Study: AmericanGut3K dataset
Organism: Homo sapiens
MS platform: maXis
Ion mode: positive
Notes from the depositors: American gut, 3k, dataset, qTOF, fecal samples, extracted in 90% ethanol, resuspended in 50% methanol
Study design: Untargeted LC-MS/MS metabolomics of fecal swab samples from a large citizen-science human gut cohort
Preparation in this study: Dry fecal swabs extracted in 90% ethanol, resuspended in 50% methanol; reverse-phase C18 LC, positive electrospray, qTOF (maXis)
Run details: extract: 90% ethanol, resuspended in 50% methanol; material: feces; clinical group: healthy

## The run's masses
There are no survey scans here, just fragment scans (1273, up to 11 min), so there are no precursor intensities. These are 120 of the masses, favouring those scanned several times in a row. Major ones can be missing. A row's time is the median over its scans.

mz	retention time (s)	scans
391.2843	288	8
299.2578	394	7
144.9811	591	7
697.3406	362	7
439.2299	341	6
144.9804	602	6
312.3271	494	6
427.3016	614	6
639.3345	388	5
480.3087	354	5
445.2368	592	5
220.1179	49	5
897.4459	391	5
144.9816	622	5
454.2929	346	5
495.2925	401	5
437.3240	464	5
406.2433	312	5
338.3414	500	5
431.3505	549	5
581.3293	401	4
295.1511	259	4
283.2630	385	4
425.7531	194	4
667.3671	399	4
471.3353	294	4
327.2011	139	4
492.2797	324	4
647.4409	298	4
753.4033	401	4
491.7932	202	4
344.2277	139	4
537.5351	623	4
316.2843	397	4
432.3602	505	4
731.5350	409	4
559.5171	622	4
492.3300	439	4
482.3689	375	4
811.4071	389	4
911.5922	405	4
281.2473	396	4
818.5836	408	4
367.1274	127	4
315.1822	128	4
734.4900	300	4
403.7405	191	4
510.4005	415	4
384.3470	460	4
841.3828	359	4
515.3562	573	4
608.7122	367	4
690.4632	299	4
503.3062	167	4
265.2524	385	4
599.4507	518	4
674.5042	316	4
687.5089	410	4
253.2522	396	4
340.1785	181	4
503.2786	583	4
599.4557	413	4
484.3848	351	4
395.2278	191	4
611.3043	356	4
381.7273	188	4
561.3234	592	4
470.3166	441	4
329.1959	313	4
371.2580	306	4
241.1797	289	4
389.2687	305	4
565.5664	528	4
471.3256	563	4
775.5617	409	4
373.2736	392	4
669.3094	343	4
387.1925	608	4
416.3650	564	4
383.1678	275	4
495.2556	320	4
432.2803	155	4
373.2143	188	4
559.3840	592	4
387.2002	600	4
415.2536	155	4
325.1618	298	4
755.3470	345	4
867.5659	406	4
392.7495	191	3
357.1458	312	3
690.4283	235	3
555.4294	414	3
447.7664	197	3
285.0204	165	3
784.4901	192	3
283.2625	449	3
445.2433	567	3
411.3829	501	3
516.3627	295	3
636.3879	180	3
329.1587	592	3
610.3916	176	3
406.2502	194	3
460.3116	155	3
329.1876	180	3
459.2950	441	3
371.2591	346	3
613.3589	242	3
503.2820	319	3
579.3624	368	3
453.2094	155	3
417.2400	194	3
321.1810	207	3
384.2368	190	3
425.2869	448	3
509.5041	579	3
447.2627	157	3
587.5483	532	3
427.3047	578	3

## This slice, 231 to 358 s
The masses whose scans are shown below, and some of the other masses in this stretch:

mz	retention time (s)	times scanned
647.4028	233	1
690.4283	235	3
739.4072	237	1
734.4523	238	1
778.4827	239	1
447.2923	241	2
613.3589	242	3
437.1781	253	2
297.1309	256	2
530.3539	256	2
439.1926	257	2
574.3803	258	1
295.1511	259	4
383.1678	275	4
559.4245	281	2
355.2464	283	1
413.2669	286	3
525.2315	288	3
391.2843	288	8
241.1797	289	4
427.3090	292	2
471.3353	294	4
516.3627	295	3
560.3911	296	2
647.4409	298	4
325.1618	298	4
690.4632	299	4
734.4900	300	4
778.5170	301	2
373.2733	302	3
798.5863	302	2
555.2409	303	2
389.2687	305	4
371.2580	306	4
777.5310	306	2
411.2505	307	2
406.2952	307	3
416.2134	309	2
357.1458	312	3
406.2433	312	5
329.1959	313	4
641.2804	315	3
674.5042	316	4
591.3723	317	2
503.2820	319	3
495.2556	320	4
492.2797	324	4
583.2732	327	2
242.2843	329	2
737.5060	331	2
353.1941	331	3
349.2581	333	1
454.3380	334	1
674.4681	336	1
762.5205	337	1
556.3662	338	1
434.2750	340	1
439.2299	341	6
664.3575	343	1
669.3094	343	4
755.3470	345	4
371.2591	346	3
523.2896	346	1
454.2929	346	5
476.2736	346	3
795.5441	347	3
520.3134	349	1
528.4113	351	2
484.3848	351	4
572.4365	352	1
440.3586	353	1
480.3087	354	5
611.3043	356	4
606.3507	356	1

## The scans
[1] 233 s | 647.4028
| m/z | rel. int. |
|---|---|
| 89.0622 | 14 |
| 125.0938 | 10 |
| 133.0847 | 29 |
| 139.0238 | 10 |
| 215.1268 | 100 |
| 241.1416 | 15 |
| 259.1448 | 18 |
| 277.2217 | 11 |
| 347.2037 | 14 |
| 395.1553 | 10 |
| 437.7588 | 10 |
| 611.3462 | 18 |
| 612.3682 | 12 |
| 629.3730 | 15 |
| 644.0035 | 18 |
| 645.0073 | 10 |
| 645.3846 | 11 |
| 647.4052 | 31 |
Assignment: Unknown.

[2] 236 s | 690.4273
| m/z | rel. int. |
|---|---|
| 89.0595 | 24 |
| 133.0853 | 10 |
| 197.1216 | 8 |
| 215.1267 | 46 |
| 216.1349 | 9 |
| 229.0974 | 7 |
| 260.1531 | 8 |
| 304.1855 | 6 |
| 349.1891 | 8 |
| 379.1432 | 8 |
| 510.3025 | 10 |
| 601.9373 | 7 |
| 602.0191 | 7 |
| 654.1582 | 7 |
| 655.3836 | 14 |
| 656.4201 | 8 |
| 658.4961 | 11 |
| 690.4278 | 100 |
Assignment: Likely formula C31H60O15 ([M+NH4]+, ion C31H64NO15+). This scan alone may not settle the call. Confidence 0.83.
Peak formulas, by exact mass:
- 690.4278: precursor
- 379.1432: C12H27O13+
- 349.1891: C19H27NO5+•
- 215.1267: C11H19O4+
- 133.0853: C6H13O3+
- 89.0595: C4H9O2+
Candidates for C31H60O15 [M+NH4]+, with the chance of each:
- O=C(O)CCCCCCCC(=O)OCCOCCOCCOCCOCCOCCOCCOCCOCCOCCOCCO (in silico) 16%
- none of these 84%

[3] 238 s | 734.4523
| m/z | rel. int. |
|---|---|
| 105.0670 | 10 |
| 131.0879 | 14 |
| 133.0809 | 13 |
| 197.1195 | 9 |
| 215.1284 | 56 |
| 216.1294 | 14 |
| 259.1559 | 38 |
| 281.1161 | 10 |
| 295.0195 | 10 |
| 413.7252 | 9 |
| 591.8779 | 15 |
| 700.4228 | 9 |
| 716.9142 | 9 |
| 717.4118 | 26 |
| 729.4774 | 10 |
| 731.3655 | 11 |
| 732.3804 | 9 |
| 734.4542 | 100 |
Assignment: Ion formula C33H68NO16+; adduct and structure open. This scan alone may not settle the call.

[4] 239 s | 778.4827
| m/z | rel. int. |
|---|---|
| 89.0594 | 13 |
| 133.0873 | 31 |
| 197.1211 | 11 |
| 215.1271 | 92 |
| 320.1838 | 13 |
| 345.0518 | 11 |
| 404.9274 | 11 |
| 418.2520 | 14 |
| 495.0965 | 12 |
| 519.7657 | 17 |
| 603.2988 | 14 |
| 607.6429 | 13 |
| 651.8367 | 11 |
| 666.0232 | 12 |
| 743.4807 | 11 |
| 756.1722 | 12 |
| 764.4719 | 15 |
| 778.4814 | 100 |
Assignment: Ion formula C35H72NO17+; adduct and structure open. This scan alone may not settle the call.

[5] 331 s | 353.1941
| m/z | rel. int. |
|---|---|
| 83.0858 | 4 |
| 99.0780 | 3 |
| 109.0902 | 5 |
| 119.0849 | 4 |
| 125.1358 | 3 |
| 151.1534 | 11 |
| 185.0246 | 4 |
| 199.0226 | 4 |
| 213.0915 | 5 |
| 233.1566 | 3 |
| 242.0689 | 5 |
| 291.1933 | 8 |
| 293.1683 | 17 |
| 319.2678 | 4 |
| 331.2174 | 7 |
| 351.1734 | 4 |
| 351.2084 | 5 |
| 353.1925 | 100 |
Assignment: Ion formula C17H30NaO6+; adduct and structure open. This scan alone may not settle the call.

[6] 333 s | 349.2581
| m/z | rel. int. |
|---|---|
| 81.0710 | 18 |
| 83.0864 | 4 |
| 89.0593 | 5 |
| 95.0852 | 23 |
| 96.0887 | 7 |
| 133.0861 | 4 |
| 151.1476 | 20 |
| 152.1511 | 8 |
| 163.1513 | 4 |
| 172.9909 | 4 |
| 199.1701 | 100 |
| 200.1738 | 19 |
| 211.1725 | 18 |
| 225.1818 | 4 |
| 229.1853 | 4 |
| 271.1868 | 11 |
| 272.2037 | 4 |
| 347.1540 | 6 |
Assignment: By mass alone: 95.0852 C7H11+. Candidate ion formulas, none certain: C18H37O6+ 0.25.

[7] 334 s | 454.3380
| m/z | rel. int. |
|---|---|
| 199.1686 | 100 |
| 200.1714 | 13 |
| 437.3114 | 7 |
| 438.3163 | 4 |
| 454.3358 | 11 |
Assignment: [M+NH4]+ of C22H44O8, probably CCCCCCCCCC(=O)OCCOCCOCCOCCOCCOCCO. Confidence 0.77. Class: Fatty Acyls.
Peak formulas, by exact mass:
- 454.3358: precursor
- 437.3114: C22H45O8+
- 199.1686: C12H23O2+ from *CCOC(=O)CCCCCCCCC
Candidates for C22H44O8 [M+NH4]+, with the chance of each:
- CCCCCCCCCC(=O)OCCOCCOCCOCCOCCOCCO 77%
- none of these 23%

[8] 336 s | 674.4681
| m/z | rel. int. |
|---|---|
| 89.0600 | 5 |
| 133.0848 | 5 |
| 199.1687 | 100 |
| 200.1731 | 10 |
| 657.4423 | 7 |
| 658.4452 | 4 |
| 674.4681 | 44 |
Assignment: [M+NH4]+ of C32H64O13, probably CCCCCCCCCC(=O)OCCOCCOCCOCCOCCOCCOCCOCCOCCOCCOCCO. Confidence 0.76. Class: Fatty Acyls.
Peak formulas, by exact mass:
- 674.4681: precursor
- 657.4423: C32H65O13+
- 199.1687: C12H23O2+ from *CCOC(=O)CCCCCCCCC
- 133.0848: C6H13O3+ from *CCOCCOCCO
- 89.0600: C4H9O2+ from *CCOCCO
Candidates for C32H64O13 [M+NH4]+, with the chance of each:
- CCCCCCCCCC(=O)OCCOCCOCCOCCOCCOCCOCCOCCOCCOCCOCCO 76%
- none of these 24%

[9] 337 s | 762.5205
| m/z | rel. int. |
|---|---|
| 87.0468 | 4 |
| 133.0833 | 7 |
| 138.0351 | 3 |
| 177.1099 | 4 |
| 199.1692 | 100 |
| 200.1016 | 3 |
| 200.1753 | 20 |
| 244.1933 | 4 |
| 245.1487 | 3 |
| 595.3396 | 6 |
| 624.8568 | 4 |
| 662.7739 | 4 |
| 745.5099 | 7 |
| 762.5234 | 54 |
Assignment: [M+NH4]+ of C36H72O15; best candidate, uncertain: CCCCCCCCCC(=O)OCCOCCOCCOCCOCCOCCOCCOCCOCCOCCOCCOCCOCCO. This scan alone may not settle the call. Confidence 0.62.
Peak formulas, by exact mass:
- 762.5234: precursor
- 199.1692: C12H23O2+
Candidates for C36H72O15 [M+NH4]+, with the chance of each:
- CCCCCCCCCC(=O)OCCOCCOCCOCCOCCOCCOCCOCCOCCOCCOCCOCCOCCO 62%
- none of these 38%

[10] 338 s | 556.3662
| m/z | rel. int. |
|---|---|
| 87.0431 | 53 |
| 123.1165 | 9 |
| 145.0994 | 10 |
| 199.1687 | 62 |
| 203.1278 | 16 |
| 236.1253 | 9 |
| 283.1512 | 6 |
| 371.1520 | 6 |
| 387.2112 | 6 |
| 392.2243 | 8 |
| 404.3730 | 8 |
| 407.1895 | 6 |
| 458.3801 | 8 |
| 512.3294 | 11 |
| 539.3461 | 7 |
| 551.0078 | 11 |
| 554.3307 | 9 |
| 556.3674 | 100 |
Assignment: [M+NH4]+ of C26H50O11; best candidate, uncertain: CCCCCCCCCC(=O)OCCOCCOCCOCCOCCOCCOCCOCC(=O)O. This scan alone may not settle the call. Confidence 0.64.
Peak formulas, by exact mass:
- 556.3674: precursor
- 404.3730: C23H50NO4+
- 371.1520: C14H27O11+
- 203.1278: C10H19O4+
- 199.1687: C12H23O2+
- 123.1165: C9H15+
- 87.0431: C4H7O2+
Candidates for C26H50O11 [M+NH4]+, with the chance of each:
- CCCCCCCCCC(=O)OCCOCCOCCOCCOCCOCCOCCOCC(=O)O 64%
- none of these 36%

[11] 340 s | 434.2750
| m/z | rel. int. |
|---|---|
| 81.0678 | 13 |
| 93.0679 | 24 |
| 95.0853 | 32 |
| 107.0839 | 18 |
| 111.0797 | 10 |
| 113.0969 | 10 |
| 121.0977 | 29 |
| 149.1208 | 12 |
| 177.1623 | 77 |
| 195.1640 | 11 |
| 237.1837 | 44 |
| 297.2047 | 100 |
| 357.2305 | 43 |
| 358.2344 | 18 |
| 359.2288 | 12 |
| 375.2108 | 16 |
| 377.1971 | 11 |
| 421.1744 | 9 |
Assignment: Likely formula C21H36O8 ([M+NH4]+, ion C21H40NO8+). This scan alone may not settle the call. Confidence 0.70.
Peak formulas, by exact mass:
- 297.2047: C17H29O4+
- 237.1837: C15H25O2+
- 177.1623: C13H21+
- 113.0969: C7H13O+
- 111.0797: C7H11O+
- 95.0853: C7H11+
Candidates for C21H36O8 [M+NH4]+, with the chance of each:
- CC(=CCCC(C)OC1OC(CO)C(O)C(O)C1O)CCC1CC(=O)OC1(C)C 12%
- none of these 88%

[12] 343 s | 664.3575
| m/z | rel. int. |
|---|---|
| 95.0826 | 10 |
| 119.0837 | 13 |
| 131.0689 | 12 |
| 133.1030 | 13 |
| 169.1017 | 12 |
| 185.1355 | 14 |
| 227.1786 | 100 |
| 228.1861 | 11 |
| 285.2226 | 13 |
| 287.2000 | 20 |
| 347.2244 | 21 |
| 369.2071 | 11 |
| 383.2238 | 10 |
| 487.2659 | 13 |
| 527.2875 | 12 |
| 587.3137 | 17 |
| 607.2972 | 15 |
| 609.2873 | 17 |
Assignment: Ion formula probably C31H54NO14+. Another ion of the same compound would help confirm this. Confidence 0.66.
Peak formulas, by exact mass:
- 527.2875: C30H41NO7+•
- 487.2659: C28H39O7+
- 347.2244: C24H29NO+•
- 287.2000: C19H27O2+
- 228.1861: C17H24+•
- 227.1786: C17H23+
- 169.1017: C13H13+

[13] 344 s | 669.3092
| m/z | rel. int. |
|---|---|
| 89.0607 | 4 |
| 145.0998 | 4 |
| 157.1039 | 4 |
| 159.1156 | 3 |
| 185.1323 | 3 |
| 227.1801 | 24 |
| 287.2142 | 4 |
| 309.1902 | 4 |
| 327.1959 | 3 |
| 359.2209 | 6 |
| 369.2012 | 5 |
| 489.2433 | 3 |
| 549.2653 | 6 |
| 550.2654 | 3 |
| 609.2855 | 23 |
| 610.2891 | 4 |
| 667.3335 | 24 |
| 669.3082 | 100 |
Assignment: Ion formula probably C31H50NaO14+. Confidence 0.71.
Peak formulas, by exact mass:
- 669.3082: precursor
- 609.2855: C29H46NaO12+
- 489.2433: C25H38NaO8+
- 369.2012: C21H30NaO4+
- 359.2209: C22H31O4+
- 327.1959: C21H27O3+
- 309.1902: C14H29O7+
- 227.1801: C17H23+
- 185.1323: C14H17+
- 159.1156: C12H15+
- 145.0998: C11H13+

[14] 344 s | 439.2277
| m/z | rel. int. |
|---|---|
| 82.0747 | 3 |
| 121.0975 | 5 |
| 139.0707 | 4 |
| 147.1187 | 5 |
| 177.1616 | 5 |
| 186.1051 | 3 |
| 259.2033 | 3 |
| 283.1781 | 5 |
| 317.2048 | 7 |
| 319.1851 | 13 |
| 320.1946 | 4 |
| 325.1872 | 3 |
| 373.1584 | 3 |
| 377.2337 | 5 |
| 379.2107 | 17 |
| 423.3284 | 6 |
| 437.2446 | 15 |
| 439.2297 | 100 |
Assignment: Comes out with scan 11, and together they fit one molecule, C21H36O8, as [M+NH4]+ there and [M+Na]+ here. The ion is then C21H36NaO8+.

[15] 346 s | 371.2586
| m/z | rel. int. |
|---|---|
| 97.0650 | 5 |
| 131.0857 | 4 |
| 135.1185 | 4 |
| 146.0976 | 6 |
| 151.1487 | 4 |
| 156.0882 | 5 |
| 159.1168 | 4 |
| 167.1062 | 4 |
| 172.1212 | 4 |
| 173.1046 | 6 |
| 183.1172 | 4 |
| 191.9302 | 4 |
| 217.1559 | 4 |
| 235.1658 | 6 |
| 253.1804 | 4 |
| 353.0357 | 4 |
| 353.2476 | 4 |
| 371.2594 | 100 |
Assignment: Ion formula probably C24H35O3+.

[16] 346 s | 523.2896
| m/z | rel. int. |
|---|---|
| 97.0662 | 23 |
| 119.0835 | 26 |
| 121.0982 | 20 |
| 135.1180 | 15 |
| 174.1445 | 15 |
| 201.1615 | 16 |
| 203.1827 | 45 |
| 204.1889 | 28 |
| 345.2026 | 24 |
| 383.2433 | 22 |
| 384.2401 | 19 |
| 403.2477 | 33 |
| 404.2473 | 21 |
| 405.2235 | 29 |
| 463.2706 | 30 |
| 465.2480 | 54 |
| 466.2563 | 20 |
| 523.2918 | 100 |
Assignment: Unknown.

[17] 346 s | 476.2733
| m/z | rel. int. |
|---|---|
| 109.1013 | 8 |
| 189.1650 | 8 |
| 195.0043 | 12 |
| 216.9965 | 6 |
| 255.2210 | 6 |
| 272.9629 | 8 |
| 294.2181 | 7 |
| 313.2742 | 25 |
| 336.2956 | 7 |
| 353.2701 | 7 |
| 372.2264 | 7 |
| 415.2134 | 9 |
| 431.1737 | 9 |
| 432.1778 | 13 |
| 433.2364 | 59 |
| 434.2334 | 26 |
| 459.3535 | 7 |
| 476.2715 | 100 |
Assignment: Ion formula C21H44NNaO7P+; adduct and structure open.

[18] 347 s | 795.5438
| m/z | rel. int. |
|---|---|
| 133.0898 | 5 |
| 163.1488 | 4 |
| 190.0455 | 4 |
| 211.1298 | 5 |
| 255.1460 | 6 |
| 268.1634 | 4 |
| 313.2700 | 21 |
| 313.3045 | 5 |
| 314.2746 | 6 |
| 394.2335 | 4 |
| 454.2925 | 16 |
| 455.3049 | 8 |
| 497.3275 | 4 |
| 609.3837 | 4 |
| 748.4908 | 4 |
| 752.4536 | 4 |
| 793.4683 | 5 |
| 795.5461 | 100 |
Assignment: Ion formula probably C39H80NaO14+. Another ion of the same compound would help confirm this.

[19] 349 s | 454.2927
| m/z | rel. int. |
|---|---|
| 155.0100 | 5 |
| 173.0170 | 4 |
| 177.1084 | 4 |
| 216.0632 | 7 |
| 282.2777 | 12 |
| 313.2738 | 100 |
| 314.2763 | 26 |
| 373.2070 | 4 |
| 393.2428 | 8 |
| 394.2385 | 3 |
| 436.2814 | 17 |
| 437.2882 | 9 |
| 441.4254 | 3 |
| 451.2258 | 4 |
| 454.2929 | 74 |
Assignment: LPE 16:0, C21H44NO7P, [M+H]+; lysophosphatidylethanolamine by its class-specific fragments. The spectrum gives chain length, not branching or attachment site.
Peak formulas, by exact mass:
- 454.2929: precursor
- 436.2814: C21H43NO6P+
- 313.2738: C19H37O3+
- 282.2777: C18H36NO+
- 216.0632: C5H15NO6P+
- 155.0100: C3H8O5P+

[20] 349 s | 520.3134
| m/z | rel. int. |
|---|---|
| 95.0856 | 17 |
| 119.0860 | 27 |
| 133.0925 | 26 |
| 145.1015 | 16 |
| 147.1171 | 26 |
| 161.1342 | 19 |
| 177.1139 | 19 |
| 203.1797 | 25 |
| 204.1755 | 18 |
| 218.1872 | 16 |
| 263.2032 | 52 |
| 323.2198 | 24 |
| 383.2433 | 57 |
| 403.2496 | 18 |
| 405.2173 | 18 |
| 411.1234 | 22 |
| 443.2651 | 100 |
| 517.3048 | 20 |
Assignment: Ion formula C25H46NO10+; adduct and structure open. This scan alone may not settle the call. Confidence 0.91.
Peak formulas, by exact mass:
- 443.2651: C23H39O8+
- 403.2496: C24H35O5+
- 383.2433: C21H35O6+
- 323.2198: C19H31O4+
- 204.1755: C14H22N+
- 203.1797: C15H23+
- 177.1139: C11H15NO+•
- 147.1171: C11H15+
- 145.1015: C11H13+
- 119.0860: C9H11+
- 95.0856: C7H11+

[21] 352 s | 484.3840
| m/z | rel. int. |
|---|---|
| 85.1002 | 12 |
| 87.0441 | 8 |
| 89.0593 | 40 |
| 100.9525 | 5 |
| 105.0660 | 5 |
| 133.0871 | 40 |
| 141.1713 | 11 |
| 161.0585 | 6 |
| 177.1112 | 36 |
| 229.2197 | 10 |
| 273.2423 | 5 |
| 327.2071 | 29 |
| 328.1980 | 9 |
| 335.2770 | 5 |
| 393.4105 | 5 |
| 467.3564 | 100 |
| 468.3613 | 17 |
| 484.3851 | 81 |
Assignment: [M+NH4]+ of C24H50O8; a weak lead is CCCCCCCCCCOCCOCCOCCOCCOCCOCCOCCO or something close to it. Confidence 0.55. Class: Organooxygen compounds.
Peak formulas, by exact mass:
- 484.3851: precursor
- 467.3564: C24H51O8+
- 335.2770: C18H39O5+
- 328.1980: C13H30NO8+
- 177.1112: C8H17O4+
- 161.0585: C10H9O2+
- 89.0593: C4H9O2+
- 87.0441: C4H7O2+
- 85.1002: C6H13+

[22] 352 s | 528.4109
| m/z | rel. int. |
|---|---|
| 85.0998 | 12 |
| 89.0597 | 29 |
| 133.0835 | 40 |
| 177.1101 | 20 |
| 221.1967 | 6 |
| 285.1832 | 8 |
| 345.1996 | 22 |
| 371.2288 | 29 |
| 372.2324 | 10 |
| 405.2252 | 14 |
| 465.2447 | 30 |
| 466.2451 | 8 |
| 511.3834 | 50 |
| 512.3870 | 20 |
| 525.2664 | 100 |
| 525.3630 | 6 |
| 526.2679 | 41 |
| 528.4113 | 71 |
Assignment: Ion formula probably C26H58NO9+. This scan alone may not settle the call. Much of the strong signal is not assigned to this ion.

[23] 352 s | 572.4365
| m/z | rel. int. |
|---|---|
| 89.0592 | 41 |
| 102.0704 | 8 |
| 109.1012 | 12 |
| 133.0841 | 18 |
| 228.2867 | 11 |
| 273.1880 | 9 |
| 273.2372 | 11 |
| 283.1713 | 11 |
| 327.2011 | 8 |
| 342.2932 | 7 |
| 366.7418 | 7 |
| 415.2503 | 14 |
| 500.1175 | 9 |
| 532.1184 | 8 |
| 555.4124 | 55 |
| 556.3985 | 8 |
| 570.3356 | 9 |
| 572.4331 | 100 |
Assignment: Ion formula probably C28H62NO10+.

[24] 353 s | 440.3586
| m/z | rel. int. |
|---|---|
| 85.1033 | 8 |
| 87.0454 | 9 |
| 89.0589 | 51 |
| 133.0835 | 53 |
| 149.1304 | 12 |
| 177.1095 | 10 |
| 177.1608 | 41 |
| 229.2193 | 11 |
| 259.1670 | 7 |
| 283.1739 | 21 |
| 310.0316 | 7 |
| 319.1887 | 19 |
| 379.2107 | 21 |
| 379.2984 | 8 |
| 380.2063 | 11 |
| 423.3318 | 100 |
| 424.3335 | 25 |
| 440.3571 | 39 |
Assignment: Ion formula C22H50NO7+; adduct and structure open. This scan alone may not settle the call.

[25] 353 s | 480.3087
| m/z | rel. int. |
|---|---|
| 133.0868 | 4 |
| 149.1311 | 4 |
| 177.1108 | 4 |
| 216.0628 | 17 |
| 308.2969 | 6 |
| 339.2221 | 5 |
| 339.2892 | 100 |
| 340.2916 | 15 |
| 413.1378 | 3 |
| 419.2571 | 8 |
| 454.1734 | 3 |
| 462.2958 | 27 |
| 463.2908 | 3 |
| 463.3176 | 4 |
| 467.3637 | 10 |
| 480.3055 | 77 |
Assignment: [M+H]+ of LPE 18:1, C23H46NO7P (rule-based lipid annotation). Double-bond position and branching are not determined.
Peak formulas, by exact mass:
- 480.3055: precursor
- 462.2958: C23H45NO6P+
- 419.2571: C21H40O6P+
- 339.2892: C21H39O3+
- 216.0628: C5H15NO6P+
- 177.1108: C8H17O4+

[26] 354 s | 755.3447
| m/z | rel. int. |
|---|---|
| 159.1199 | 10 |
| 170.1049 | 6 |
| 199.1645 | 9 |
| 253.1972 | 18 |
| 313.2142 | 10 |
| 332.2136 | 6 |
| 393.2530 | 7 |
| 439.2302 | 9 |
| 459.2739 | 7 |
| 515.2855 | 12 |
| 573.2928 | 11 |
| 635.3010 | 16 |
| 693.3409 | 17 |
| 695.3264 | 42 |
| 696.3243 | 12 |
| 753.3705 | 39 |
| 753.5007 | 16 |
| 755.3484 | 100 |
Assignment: Ion formula probably C35H56NaO16+. Another ion of the same compound would help confirm this. Confidence 0.59.
Peak formulas, by exact mass:
- 755.3484: precursor
- 693.3409: C34H54NaO13+
- 573.2928: C28H45O12+
- 515.2855: C26H43O10+
- 459.2739: C27H39O6+
- 332.2136: C24H28O+•

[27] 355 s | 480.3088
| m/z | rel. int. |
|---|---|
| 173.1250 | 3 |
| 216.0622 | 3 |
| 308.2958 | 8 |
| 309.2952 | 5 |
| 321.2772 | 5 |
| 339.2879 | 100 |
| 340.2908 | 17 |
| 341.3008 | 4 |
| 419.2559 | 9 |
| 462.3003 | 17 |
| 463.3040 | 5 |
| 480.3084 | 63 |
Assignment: Level 3: LPE 18:1 | C23H46NO7P | [M+H]+. The chain is known only by its carbons and double bonds.
Peak formulas, by exact mass:
- 480.3084: precursor
- 419.2559: C21H40O6P+
- 339.2879: C21H39O3+
- 321.2772: C21H37O2+
- 308.2958: C20H38NO+

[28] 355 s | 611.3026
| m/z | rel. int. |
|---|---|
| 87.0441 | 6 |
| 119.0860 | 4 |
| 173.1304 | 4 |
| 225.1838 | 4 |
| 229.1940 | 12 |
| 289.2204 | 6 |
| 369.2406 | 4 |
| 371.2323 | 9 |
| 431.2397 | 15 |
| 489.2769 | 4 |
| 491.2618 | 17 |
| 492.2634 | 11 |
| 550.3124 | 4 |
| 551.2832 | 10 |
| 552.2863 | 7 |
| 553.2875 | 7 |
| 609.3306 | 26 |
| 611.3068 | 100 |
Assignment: Ion formula probably C29H48NaO12+. This scan alone may not settle the call. Confidence 0.81.
Peak formulas, by exact mass:
- 611.3068: precursor
- 552.2863: C27H45NaO10+•
- 550.3124: C28H47NaO9+•
- 431.2397: C23H36NaO6+
- 369.2406: C22H34NaO3+
- 229.1940: C17H25+
- 225.1838: C14H25O2+
- 119.0860: C9H11+
- 87.0441: C4H7O2+

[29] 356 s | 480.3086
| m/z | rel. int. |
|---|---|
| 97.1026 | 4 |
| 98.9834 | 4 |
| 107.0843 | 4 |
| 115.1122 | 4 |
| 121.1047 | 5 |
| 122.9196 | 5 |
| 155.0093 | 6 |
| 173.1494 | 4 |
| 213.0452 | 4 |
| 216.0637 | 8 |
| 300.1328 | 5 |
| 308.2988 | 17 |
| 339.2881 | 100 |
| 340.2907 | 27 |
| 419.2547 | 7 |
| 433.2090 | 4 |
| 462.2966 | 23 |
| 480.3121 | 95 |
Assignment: Level 3: LPE 18:1 | C23H46NO7P | [M+H]+.
Peak formulas, by exact mass:
- 480.3121: precursor
- 462.2966: C23H45NO6P+
- 419.2547: C21H40O6P+
- 339.2881: C21H39O3+
- 155.0093: C3H8O5P+

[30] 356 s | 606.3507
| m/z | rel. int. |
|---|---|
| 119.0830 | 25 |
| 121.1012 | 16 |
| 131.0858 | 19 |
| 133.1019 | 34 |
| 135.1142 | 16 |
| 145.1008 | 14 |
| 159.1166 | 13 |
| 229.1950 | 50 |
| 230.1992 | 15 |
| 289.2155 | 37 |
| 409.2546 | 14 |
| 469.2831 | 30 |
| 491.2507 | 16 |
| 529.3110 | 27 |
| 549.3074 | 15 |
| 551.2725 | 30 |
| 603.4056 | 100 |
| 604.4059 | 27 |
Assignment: Ion formula probably C29H52NO12+. This scan alone may not settle the call.

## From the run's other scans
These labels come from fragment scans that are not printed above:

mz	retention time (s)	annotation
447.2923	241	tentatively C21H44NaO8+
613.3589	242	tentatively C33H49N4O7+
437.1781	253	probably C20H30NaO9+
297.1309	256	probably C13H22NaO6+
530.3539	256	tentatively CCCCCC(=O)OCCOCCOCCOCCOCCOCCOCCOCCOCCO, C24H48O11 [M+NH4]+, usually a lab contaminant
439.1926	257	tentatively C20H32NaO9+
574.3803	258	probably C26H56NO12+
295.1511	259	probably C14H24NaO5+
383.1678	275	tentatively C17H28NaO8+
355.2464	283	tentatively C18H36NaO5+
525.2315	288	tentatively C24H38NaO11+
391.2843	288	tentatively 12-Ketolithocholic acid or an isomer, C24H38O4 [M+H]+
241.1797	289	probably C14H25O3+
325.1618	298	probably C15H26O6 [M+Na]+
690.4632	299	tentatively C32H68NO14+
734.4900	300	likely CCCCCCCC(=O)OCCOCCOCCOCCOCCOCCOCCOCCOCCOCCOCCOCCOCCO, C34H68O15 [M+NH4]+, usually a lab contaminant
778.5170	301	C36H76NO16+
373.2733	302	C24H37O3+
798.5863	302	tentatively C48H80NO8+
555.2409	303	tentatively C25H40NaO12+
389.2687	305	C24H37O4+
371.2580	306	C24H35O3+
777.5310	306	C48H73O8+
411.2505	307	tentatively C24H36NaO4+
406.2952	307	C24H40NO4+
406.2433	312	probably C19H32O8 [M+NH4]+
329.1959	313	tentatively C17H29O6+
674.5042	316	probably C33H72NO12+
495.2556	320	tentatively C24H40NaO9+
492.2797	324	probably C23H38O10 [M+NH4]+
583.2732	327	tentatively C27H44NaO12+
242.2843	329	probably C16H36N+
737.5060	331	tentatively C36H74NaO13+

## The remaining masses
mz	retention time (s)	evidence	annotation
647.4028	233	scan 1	no label
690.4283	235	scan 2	probably C31H60O15 [M+NH4]+
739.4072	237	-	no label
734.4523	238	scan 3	probably C33H68NO16+
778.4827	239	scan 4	probably C35H72NO17+
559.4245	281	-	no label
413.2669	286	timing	probably [M+Na]+ of the molecule that gives 391.2843 (tentatively 12-Ketolithocholic acid or an isomer)
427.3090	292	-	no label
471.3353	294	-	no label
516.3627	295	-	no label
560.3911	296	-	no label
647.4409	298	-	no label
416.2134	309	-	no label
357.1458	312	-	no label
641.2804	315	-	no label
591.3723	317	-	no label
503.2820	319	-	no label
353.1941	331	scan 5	probably C17H30NaO6+
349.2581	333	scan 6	no label
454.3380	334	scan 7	likely CCCCCCCCCC(=O)OCCOCCOCCOCCOCCOCCO, C22H44O8 [M+NH4]+, usually a lab contaminant
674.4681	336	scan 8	likely CCCCCCCCCC(=O)OCCOCCOCCOCCOCCOCCOCCOCCOCCOCCOCCO, C32H64O13 [M+NH4]+, usually a lab contaminant
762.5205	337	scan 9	tentatively CCCCCCCCCC(=O)OCCOCCOCCOCCOCCOCCOCCOCCOCCOCCOCCOCCOCCO, C36H72O15 [M+NH4]+, usually a lab contaminant
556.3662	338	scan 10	tentatively CCCCCCCCCC(=O)OCCOCCOCCOCCOCCOCCOCCOCC(=O)O, C26H50O11 [M+NH4]+, usually a lab contaminant
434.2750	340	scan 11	probably C21H36O8 [M+NH4]+
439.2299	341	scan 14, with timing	probably [M+Na]+ of the molecule that gives 434.2750 (C21H36O8)
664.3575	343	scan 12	tentatively C31H54NO14+
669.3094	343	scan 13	tentatively C31H50NaO14+
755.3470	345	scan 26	tentatively C35H56NaO16+
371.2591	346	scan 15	tentatively C24H35O3+
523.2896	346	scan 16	no label
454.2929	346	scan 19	LPE 16:0, C21H44NO7P [M+H]+
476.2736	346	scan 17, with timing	probably [M+Na]+ of the molecule that gives 454.2929 (LPE 16:0)
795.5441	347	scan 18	tentatively C39H80NaO14+
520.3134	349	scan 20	probably C25H46NO10+
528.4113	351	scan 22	tentatively C26H58NO9+ (the spectrum may be mixed)
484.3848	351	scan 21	tentatively CCCCCCCCCCOCCOCCOCCOCCOCCOCCOCCO or an isomer, C24H50O8 [M+NH4]+, usually a lab contaminant
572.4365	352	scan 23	tentatively C28H62NO10+
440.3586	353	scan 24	probably C22H50NO7+
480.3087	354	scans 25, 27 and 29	LPE 18:1, C23H46NO7P [M+H]+
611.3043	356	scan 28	tentatively C29H48NaO12+
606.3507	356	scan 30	tentatively C29H52NO12+

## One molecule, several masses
- At 288 s, 2 masses probably come from one molecule, tentatively 12-Ketolithocholic acid or an isomer (C24H38O4): 391.2843 [M+H]+ and 413.2669 [M+Na]+.
- At 340 s, 2 masses probably come from one molecule, C21H36O8: 434.2750 [M+NH4]+ and 439.2299 [M+Na]+.
- At 346 s, 2 masses probably come from one molecule, LPE 16:0 (C21H44NO7P): 454.2929 [M+H]+ and 476.2736 [M+Na]+.